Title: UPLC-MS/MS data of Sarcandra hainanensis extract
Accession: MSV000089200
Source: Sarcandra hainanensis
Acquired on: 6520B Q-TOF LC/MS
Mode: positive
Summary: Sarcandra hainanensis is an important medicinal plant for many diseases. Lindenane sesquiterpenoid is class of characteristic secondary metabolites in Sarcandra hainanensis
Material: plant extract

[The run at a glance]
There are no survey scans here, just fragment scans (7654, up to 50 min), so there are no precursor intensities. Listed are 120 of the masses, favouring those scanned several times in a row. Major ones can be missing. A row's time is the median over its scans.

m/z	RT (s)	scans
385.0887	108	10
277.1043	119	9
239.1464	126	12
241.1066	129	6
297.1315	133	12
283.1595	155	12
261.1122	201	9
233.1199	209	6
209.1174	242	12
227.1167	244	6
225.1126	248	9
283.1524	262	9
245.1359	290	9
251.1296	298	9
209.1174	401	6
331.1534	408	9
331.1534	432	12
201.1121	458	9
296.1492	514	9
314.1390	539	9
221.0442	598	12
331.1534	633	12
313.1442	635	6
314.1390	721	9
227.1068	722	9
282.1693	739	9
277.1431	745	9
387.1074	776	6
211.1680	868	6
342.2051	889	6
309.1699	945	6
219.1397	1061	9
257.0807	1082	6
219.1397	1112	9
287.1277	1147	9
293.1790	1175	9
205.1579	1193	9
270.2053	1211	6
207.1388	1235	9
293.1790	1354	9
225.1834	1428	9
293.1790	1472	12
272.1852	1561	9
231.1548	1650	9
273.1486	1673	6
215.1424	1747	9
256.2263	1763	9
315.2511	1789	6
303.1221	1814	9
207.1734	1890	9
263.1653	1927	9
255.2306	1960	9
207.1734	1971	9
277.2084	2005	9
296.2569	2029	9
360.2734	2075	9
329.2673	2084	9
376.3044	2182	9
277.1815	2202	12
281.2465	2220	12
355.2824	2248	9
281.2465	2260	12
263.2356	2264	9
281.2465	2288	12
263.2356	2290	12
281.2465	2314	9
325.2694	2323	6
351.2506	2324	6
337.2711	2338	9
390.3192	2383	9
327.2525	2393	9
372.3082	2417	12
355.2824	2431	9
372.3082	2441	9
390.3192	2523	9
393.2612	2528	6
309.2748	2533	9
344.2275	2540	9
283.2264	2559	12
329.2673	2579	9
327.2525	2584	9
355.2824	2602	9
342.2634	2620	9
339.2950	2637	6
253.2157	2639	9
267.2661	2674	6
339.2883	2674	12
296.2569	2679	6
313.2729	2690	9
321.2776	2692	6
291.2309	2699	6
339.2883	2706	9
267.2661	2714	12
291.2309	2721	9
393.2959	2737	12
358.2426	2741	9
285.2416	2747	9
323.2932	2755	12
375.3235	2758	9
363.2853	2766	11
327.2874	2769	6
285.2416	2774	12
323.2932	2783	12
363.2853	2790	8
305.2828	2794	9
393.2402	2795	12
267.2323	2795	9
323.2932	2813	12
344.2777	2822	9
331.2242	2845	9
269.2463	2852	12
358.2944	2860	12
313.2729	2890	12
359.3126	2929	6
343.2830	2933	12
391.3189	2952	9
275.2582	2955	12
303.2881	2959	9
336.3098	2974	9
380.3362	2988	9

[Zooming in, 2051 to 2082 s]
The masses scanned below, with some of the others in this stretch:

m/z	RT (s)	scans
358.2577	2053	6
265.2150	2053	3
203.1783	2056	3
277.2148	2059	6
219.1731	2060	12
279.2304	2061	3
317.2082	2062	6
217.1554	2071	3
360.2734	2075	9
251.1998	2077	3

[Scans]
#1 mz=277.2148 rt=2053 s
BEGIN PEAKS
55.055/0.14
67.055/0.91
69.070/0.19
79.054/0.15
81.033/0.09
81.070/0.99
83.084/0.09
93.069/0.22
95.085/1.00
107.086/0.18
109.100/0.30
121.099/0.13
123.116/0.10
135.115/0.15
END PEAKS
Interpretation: Composition C18H29O2+; not identified further. Confidence 1.00. Class: Fatty Acyls.
Annotated peaks: 55.055 = C4H7+; 67.055 = C5H7+; 69.070 = C5H9+; 79.054 = C6H7+; 81.033 = C5H5O+; 81.070 = C6H9+; 83.084 = C6H11+; 93.069 = C7H9+; 95.085 = C7H11+; 107.086 = C8H11+; 109.100 = C8H13+; 123.116 = C9H15+; 135.115 = C10H15+

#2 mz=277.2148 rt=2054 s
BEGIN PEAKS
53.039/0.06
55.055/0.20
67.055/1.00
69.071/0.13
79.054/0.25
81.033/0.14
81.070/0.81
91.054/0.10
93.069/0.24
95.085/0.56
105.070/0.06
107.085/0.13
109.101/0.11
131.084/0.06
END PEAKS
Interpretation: Composition C18H29O2+; not identified further. Confidence 1.00.
Annotated peaks: 53.039 = C4H5+; 55.055 = C4H7+; 67.055 = C5H7+; 69.071 = C5H9+; 79.054 = C6H7+; 81.033 = C5H5O+; 81.070 = C6H9+; 91.054 = C7H7+; 93.069 = C7H9+; 95.085 = C7H11+; 105.070 = C8H9+; 107.085 = C8H11+; 109.101 = C8H13+

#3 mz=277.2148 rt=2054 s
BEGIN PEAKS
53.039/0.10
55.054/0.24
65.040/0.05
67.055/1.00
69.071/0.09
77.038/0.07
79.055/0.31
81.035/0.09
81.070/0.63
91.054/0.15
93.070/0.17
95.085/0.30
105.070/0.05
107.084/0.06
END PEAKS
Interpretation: Composition C18H29O2+; not identified further. Confidence 1.00.
Annotated peaks: 53.039 = C4H5+; 55.054 = C4H7+; 65.040 = C5H5+; 67.055 = C5H7+; 77.038 = C6H5+; 79.055 = C6H7+; 81.070 = C6H9+; 91.054 = C7H7+; 93.070 = C7H9+; 95.085 = C7H11+; 105.070 = C8H9+; 107.084 = C8H11+

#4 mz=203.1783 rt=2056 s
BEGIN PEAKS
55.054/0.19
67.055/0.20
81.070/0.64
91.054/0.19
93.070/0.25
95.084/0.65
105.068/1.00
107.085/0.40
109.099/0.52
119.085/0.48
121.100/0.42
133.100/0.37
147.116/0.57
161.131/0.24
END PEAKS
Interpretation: Composition C15H23+; not identified further. Confidence 1.00.
Annotated peaks: 55.054 = C4H7+; 67.055 = C5H7+; 81.070 = C6H9+; 91.054 = C7H7+; 93.070 = C7H9+; 95.084 = C7H11+; 105.068 = C8H9+; 107.085 = C8H11+; 109.099 = C8H13+; 119.085 = C9H11+; 147.116 = C11H15+; 161.131 = C12H17+

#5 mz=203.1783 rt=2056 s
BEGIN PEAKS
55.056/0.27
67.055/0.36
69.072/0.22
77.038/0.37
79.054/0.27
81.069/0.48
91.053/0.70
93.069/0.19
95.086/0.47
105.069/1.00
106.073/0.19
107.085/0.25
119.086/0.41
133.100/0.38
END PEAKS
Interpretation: Composition C15H23+; not identified further. Confidence 1.00.
Annotated peaks: 55.056 = C4H7+; 67.055 = C5H7+; 77.038 = C6H5+; 79.054 = C6H7+; 81.069 = C6H9+; 91.053 = C7H7+; 93.069 = C7H9+; 95.086 = C7H11+; 105.069 = C8H9+; 107.085 = C8H11+; 119.086 = C9H11+

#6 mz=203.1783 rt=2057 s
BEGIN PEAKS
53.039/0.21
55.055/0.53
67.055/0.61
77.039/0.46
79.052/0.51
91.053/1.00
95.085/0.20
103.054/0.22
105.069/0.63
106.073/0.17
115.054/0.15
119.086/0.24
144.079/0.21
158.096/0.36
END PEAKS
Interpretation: Composition C15H23+; not identified further. Confidence 1.00.
Annotated peaks: 53.039 = C4H5+; 55.055 = C4H7+; 67.055 = C5H7+; 77.039 = C6H5+; 79.052 = C6H7+; 91.053 = C7H7+; 95.085 = C7H11+; 103.054 = C8H7+; 105.069 = C8H9+; 119.086 = C9H11+

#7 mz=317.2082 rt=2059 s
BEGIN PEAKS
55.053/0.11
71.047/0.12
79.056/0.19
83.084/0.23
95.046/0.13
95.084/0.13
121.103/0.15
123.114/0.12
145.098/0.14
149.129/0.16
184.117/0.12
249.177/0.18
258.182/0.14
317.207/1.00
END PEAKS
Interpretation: Composition C20H29O3+; not identified further. This scan alone may not settle the call. Some main peaks are unassigned, so the spectrum may be mixed.

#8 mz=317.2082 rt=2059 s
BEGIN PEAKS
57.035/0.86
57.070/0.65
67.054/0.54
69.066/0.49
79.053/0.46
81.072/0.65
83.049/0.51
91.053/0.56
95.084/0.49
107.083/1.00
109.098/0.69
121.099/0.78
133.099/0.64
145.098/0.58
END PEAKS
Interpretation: Likely formula C20H28O3 ([M+H]+, ion C20H29O3+). Some main peaks are unassigned, so the spectrum may be mixed.

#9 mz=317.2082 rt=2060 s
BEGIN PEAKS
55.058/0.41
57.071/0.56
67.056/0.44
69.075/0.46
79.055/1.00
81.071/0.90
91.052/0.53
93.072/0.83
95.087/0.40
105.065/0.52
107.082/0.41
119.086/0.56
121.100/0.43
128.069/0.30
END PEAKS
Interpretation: Composition C18H30NaO3+; not identified further. Another ion of the same compound would help confirm this.

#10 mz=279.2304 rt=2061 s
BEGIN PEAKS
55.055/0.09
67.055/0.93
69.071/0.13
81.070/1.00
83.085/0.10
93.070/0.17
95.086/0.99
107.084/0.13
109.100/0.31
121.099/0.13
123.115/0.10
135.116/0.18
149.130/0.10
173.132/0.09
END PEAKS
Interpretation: Composition C18H31O2+; not identified further. Confidence 1.00. Class: Fatty Acyls.
Annotated peaks: 55.055 = C4H7+; 67.055 = C5H7+; 69.071 = C5H9+; 81.070 = C6H9+; 83.085 = C6H11+; 93.070 = C7H9+; 95.086 = C7H11+; 107.084 = C8H11+; 109.100 = C8H13+; 123.115 = C9H15+; 135.116 = C10H15+; 149.130 = C11H17+

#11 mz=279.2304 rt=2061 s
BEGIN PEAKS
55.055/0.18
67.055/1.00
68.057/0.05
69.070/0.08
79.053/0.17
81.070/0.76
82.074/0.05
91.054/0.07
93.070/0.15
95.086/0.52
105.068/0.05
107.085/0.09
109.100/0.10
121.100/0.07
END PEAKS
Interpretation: Composition C18H31O2+; not identified further. Confidence 1.00. Class: Fatty Acyls.
Annotated peaks: 55.055 = C4H7+; 67.055 = C5H7+; 69.070 = C5H9+; 79.053 = C6H7+; 81.070 = C6H9+; 91.054 = C7H7+; 93.070 = C7H9+; 95.086 = C7H11+; 105.068 = C8H9+; 107.085 = C8H11+; 109.100 = C8H13+

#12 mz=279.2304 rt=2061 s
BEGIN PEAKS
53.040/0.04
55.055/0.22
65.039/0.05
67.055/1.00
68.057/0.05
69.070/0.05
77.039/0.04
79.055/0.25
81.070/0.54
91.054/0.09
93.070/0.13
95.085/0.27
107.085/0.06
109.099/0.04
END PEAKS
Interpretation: Composition C18H31O2+; not identified further. Confidence 1.00. Class: Fatty Acyls.
Annotated peaks: 53.040 = C4H5+; 55.055 = C4H7+; 65.039 = C5H5+; 67.055 = C5H7+; 69.070 = C5H9+; 79.055 = C6H7+; 81.070 = C6H9+; 91.054 = C7H7+; 93.070 = C7H9+; 95.085 = C7H11+; 107.085 = C8H11+

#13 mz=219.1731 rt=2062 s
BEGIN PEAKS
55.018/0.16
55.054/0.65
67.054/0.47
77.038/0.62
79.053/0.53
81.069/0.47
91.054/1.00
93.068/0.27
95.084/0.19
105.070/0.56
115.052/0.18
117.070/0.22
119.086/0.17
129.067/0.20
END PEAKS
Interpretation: Composition C15H23O+; not identified further. Confidence 1.00.
Annotated peaks: 55.018 = C3H3O+; 55.054 = C4H7+; 67.054 = C5H7+; 77.038 = C6H5+; 79.053 = C6H7+; 81.069 = C6H9+; 91.054 = C7H7+; 93.068 = C7H9+; 95.084 = C7H11+; 105.070 = C8H9+; 115.052 = C9H7+; 117.070 = C9H9+; 119.086 = C9H11+

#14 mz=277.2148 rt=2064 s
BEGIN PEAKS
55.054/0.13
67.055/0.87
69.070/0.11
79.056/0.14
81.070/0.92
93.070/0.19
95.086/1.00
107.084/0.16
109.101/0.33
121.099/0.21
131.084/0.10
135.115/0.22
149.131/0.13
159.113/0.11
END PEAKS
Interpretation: Composition C18H29O2+; not identified further. Confidence 1.00. Class: Fatty Acyls.
Annotated peaks: 55.054 = C4H7+; 67.055 = C5H7+; 69.070 = C5H9+; 81.070 = C6H9+; 93.070 = C7H9+; 95.086 = C7H11+; 107.084 = C8H11+; 109.101 = C8H13+; 135.115 = C10H15+; 149.131 = C11H17+

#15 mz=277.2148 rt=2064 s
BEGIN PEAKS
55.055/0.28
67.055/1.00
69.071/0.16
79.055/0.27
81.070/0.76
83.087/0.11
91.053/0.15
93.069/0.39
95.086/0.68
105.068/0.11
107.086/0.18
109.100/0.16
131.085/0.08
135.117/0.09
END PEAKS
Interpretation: Composition C18H29O2+; not identified further. Confidence 1.00.
Annotated peaks: 55.055 = C4H7+; 67.055 = C5H7+; 79.055 = C6H7+; 81.070 = C6H9+; 83.087 = C6H11+; 91.053 = C7H7+; 93.069 = C7H9+; 95.086 = C7H11+; 105.068 = C8H9+; 107.086 = C8H11+; 109.100 = C8H13+; 135.117 = C10H15+

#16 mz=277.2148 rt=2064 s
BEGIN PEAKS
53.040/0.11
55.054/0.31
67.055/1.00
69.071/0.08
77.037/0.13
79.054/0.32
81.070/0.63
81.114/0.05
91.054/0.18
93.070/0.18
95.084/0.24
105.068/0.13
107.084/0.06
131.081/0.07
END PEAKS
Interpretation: Composition C18H29O2+; not identified further. Confidence 1.00.
Annotated peaks: 53.040 = C4H5+; 55.054 = C4H7+; 67.055 = C5H7+; 69.071 = C5H9+; 77.037 = C6H5+; 79.054 = C6H7+; 81.070 = C6H9+; 91.054 = C7H7+; 93.070 = C7H9+; 95.084 = C7H11+; 107.084 = C8H11+

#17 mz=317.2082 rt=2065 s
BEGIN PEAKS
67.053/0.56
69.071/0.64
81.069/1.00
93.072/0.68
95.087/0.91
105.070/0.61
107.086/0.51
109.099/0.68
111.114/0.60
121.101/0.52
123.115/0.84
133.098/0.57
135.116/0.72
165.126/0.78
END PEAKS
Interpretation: Ion formula probably C20H29O3+. Confidence 0.84.
Annotated peaks: 67.053 = C5H7+; 69.071 = C5H9+; 81.069 = C6H9+; 105.070 = C8H9+; 107.086 = C8H11+; 109.099 = C8H13+; 123.115 = C9H15+; 135.116 = C10H15+; 165.126 = C11H17O+

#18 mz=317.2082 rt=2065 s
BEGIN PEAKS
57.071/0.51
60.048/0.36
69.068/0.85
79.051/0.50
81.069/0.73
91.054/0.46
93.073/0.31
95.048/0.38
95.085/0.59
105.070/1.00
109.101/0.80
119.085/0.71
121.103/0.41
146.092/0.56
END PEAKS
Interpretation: Composition C20H29O3+; not identified further. Confidence 0.91.
Annotated peaks: 57.071 = C4H9+; 81.069 = C6H9+; 91.054 = C7H7+; 95.048 = C6H7O+; 95.085 = C7H11+; 105.070 = C8H9+; 109.101 = C8H13+; 119.085 = C9H11+

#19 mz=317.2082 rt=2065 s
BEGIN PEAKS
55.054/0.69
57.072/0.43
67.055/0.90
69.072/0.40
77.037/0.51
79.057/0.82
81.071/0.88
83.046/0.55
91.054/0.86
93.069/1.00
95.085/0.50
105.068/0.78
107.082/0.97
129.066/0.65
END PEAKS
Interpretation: Composition C20H29O3+; not identified further. Some main peaks are unassigned, so the spectrum may be mixed.

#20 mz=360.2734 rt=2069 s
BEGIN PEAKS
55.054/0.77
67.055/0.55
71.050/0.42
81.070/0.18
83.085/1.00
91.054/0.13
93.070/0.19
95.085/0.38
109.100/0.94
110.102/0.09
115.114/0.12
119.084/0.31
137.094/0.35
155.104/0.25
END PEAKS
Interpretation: Likely formula C19H34O5 ([M+NH4]+, ion C19H38NO5+). Confidence 0.94.
Annotated peaks: 55.054 = C4H7+; 67.055 = C5H7+; 71.050 = C4H7O+; 81.070 = C6H9+; 83.085 = C6H11+; 91.054 = C7H7+; 93.070 = C7H9+; 95.085 = C7H11+; 109.100 = C8H13+; 119.084 = C9H11+; 137.094 = C9H13O+

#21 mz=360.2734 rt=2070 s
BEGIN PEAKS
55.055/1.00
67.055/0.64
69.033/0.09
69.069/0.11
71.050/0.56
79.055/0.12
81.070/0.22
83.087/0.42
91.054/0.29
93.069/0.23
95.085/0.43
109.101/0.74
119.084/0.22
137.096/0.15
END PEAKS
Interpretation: Likely formula C19H34O5 ([M+NH4]+, ion C19H38NO5+). Confidence 0.95.
Annotated peaks: 55.055 = C4H7+; 67.055 = C5H7+; 69.033 = C4H5O+; 69.069 = C5H9+; 79.055 = C6H7+; 81.070 = C6H9+; 83.087 = C6H11+; 91.054 = C7H7+; 93.069 = C7H9+; 95.085 = C7H11+; 109.101 = C8H13+; 119.084 = C9H11+; 137.096 = C9H13O+

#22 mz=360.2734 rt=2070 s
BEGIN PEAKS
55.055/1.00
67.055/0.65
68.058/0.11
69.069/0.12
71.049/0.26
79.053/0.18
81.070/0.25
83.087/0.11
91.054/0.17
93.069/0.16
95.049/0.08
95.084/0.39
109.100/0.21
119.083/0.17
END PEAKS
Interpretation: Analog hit: Radiclonic acid | CCC(C)CC(C)CC(CO)CC(C)C=C(C)C=C(CC(C)C(=O)O)C(=O)O | [M+NH4]+ | delta -54.0470 | -C4H6. Likely C19H34O5, observed as [M+NH4]+. The scaffold is a hypothesis.
Annotated peaks: 55.055 = C4H7+; 67.055 = C5H7+; 69.069 = C5H9+; 79.053 = C6H7+; 81.070 = C6H9+; 83.087 = C6H11+; 91.054 = C7H7+; 93.069 = C7H9+; 95.049 = C6H7O+; 95.084 = C7H11+; 109.100 = C8H13+

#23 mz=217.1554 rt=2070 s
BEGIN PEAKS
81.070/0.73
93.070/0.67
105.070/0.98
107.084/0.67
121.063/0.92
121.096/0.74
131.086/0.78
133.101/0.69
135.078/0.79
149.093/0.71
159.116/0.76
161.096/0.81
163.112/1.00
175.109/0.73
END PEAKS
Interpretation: Composition C15H21O+; not identified further. This scan alone may not settle the call. Confidence 0.95.
Annotated peaks: 81.070 = C6H9+; 93.070 = C7H9+; 105.070 = C8H9+; 107.084 = C8H11+; 159.116 = C12H15+; 161.096 = C11H13O+; 163.112 = C11H15O+

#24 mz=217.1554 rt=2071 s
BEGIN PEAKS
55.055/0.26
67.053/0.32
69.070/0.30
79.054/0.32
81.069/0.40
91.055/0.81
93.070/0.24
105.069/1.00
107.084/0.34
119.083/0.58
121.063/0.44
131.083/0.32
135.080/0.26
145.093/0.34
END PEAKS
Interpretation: Composition C15H21O+; not identified further. Confidence 1.00.
Annotated peaks: 55.055 = C4H7+; 67.053 = C5H7+; 69.070 = C5H9+; 79.054 = C6H7+; 81.069 = C6H9+; 91.055 = C7H7+; 93.070 = C7H9+; 105.069 = C8H9+; 107.084 = C8H11+; 121.063 = C8H9O+; 135.080 = C9H11O+

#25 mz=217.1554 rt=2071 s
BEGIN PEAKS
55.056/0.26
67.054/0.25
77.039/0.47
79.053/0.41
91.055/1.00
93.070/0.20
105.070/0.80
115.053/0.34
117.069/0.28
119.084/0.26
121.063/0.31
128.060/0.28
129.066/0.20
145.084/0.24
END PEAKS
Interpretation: Composition C15H21O+; not identified further. Confidence 1.00.
Annotated peaks: 67.054 = C5H7+; 77.039 = C6H5+; 79.053 = C6H7+; 91.055 = C7H7+; 93.070 = C7H9+; 105.070 = C8H9+; 115.053 = C9H7+; 117.069 = C9H9+; 119.084 = C9H11+; 121.063 = C8H9O+

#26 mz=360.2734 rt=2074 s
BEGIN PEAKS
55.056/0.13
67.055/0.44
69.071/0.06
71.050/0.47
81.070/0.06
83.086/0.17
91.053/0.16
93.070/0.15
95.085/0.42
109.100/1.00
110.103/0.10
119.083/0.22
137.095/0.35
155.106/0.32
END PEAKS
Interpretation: Likely formula C19H34O5 ([M+NH4]+, ion C19H38NO5+). Confidence 0.94.
Annotated peaks: 67.055 = C5H7+; 71.050 = C4H7O+; 81.070 = C6H9+; 83.086 = C6H11+; 91.053 = C7H7+; 93.070 = C7H9+; 95.085 = C7H11+; 109.100 = C8H13+; 119.083 = C9H11+; 137.095 = C9H13O+; 155.106 = C9H15O2+

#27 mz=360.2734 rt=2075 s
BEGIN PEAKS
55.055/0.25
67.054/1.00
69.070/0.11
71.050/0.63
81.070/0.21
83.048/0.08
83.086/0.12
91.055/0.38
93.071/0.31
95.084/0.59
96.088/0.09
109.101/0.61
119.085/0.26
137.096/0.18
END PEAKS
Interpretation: Likely formula C19H34O5 ([M+NH4]+, ion C19H38NO5+). Confidence 0.95.
Annotated peaks: 55.055 = C4H7+; 67.054 = C5H7+; 69.070 = C5H9+; 71.050 = C4H7O+; 81.070 = C6H9+; 83.048 = C5H7O+; 83.086 = C6H11+; 91.055 = C7H7+; 93.071 = C7H9+; 95.084 = C7H11+; 109.101 = C8H13+; 119.085 = C9H11+; 137.096 = C9H13O+

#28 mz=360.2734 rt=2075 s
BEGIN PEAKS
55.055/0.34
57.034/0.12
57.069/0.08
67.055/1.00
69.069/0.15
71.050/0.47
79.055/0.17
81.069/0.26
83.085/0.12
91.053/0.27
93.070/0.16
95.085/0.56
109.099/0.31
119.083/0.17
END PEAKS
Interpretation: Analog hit: Radiclonic acid | CCC(C)CC(C)CC(CO)CC(C)C=C(C)C=C(CC(C)C(=O)O)C(=O)O | [M+NH4]+ | delta -54.0470 | -C4H6. Formula C19H34O5, [M+NH4]+. The formula is firmer than the structure.
Annotated peaks: 55.055 = C4H7+; 57.034 = C3H5O+; 57.069 = C4H9+; 67.055 = C5H7+; 69.069 = C5H9+; 79.055 = C6H7+; 81.069 = C6H9+; 83.085 = C6H11+; 91.053 = C7H7+; 93.070 = C7H9+; 95.085 = C7H11+; 109.099 = C8H13+

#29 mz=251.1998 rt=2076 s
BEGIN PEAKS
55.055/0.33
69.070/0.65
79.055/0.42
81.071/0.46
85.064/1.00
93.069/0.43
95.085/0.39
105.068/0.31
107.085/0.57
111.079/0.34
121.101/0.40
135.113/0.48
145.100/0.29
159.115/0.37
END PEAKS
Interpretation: Likely formula C16H26O2 ([M+H]+, ion C16H27O2+). Confidence 0.86.
Annotated peaks: 55.055 = C4H7+; 69.070 = C5H9+; 79.055 = C6H7+; 85.064 = C5H9O+; 93.069 = C7H9+; 95.085 = C7H11+; 105.068 = C8H9+; 107.085 = C8H11+; 111.079 = C7H11O+
Possible structures for C16H26O2 [M+H]+ (probability): Sclareolide, CC1(C)CCCC2(C)C1CCC1(C)OC(=O)CC12: 0.12; methyl farnesoate, COC(=O)C=C(C)CCC=C(C)CCC=C(C)C: 0.03; 1-methoxy-4,4,8-trimethyltricyclo[6.3.1.02,5]dodecan-9-one, COC12CCC(=O)C(C)(CCC3C1CC3(C)C)C2: 0.03; something else: 0.82

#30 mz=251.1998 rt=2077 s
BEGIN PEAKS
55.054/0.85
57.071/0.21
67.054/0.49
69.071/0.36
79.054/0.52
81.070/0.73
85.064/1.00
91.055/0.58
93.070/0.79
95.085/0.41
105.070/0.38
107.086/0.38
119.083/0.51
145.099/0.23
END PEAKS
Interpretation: Likely formula C16H26O2 ([M+H]+, ion C16H27O2+). Confidence 0.72.
Annotated peaks: 55.054 = C4H7+; 57.071 = C4H9+; 67.054 = C5H7+; 69.071 = C5H9+; 79.054 = C6H7+; 81.070 = C6H9+; 85.064 = C5H9O+; 91.055 = C7H7+; 93.070 = C7H9+; 95.085 = C7H11+; 105.070 = C8H9+; 107.086 = C8H11+; 119.083 = C9H11+

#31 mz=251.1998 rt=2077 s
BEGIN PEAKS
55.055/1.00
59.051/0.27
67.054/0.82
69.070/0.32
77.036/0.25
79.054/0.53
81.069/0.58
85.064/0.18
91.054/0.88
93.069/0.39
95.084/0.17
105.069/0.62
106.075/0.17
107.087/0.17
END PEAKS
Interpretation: Likely formula C16H26O2 ([M+H]+, ion C16H27O2+). Confidence 0.95.
Annotated peaks: 55.055 = C4H7+; 67.054 = C5H7+; 69.070 = C5H9+; 79.054 = C6H7+; 81.069 = C6H9+; 85.064 = C5H9O+; 91.054 = C7H7+; 93.069 = C7H9+; 95.084 = C7H11+; 105.069 = C8H9+

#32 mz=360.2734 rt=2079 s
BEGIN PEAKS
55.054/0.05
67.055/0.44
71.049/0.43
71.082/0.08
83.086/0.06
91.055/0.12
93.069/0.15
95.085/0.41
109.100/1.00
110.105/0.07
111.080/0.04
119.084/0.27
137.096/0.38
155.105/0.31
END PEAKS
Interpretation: Likely formula C19H34O5 ([M+NH4]+, ion C19H38NO5+). Confidence 0.93.
Annotated peaks: 55.054 = C4H7+; 67.055 = C5H7+; 71.049 = C4H7O+; 83.086 = C6H11+; 91.055 = C7H7+; 93.069 = C7H9+; 95.085 = C7H11+; 109.100 = C8H13+; 111.080 = C7H11O+; 119.084 = C9H11+; 137.096 = C9H13O+; 155.105 = C9H15O2+

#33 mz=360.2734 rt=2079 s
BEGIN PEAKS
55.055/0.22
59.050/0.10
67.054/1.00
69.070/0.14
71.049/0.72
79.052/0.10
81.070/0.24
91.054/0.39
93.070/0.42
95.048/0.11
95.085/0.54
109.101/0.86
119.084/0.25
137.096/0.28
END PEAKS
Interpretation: Likely formula C19H34O5 ([M+NH4]+, ion C19H38NO5+). Confidence 0.95.
Annotated peaks: 55.055 = C4H7+; 59.050 = C3H7O+; 67.054 = C5H7+; 69.070 = C5H9+; 71.049 = C4H7O+; 79.052 = C6H7+; 81.070 = C6H9+; 91.054 = C7H7+; 93.070 = C7H9+; 95.048 = C6H7O+; 95.085 = C7H11+; 109.101 = C8H13+; 119.084 = C9H11+; 137.096 = C9H13O+

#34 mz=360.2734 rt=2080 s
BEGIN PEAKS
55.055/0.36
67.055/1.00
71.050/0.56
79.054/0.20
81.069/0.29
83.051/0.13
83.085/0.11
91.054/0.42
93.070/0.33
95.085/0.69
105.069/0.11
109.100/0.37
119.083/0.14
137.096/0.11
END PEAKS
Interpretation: Likely formula C19H34O5 ([M+NH4]+, ion C19H38NO5+). Confidence 0.95.
Annotated peaks: 55.055 = C4H7+; 67.055 = C5H7+; 71.050 = C4H7O+; 79.054 = C6H7+; 81.069 = C6H9+; 83.085 = C6H11+; 91.054 = C7H7+; 93.070 = C7H9+; 95.085 = C7H11+; 105.069 = C8H9+; 109.100 = C8H13+; 137.096 = C9H13O+

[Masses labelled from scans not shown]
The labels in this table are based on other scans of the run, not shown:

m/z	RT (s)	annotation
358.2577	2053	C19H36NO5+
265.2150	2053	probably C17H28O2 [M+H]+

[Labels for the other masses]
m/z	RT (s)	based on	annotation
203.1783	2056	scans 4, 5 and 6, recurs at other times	C15H23+ (perhaps background, or a peak's tail)
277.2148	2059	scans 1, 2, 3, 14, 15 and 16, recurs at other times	C18H29O2+ (perhaps background, or a peak's tail)
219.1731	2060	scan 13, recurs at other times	C15H23O+ (perhaps background, or a peak's tail)
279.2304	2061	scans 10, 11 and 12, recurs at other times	C18H31O2+ (perhaps background, or a peak's tail)
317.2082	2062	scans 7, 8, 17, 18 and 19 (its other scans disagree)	probably C20H28O3 [M+H]+ (the spectrum may be mixed)
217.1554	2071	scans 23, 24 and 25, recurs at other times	probably C15H21O+ (perhaps background, or a peak's tail)
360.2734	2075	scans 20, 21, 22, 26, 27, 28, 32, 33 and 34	probably C19H34O5 [M+NH4]+
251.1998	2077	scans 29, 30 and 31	probably C16H26O2 [M+H]+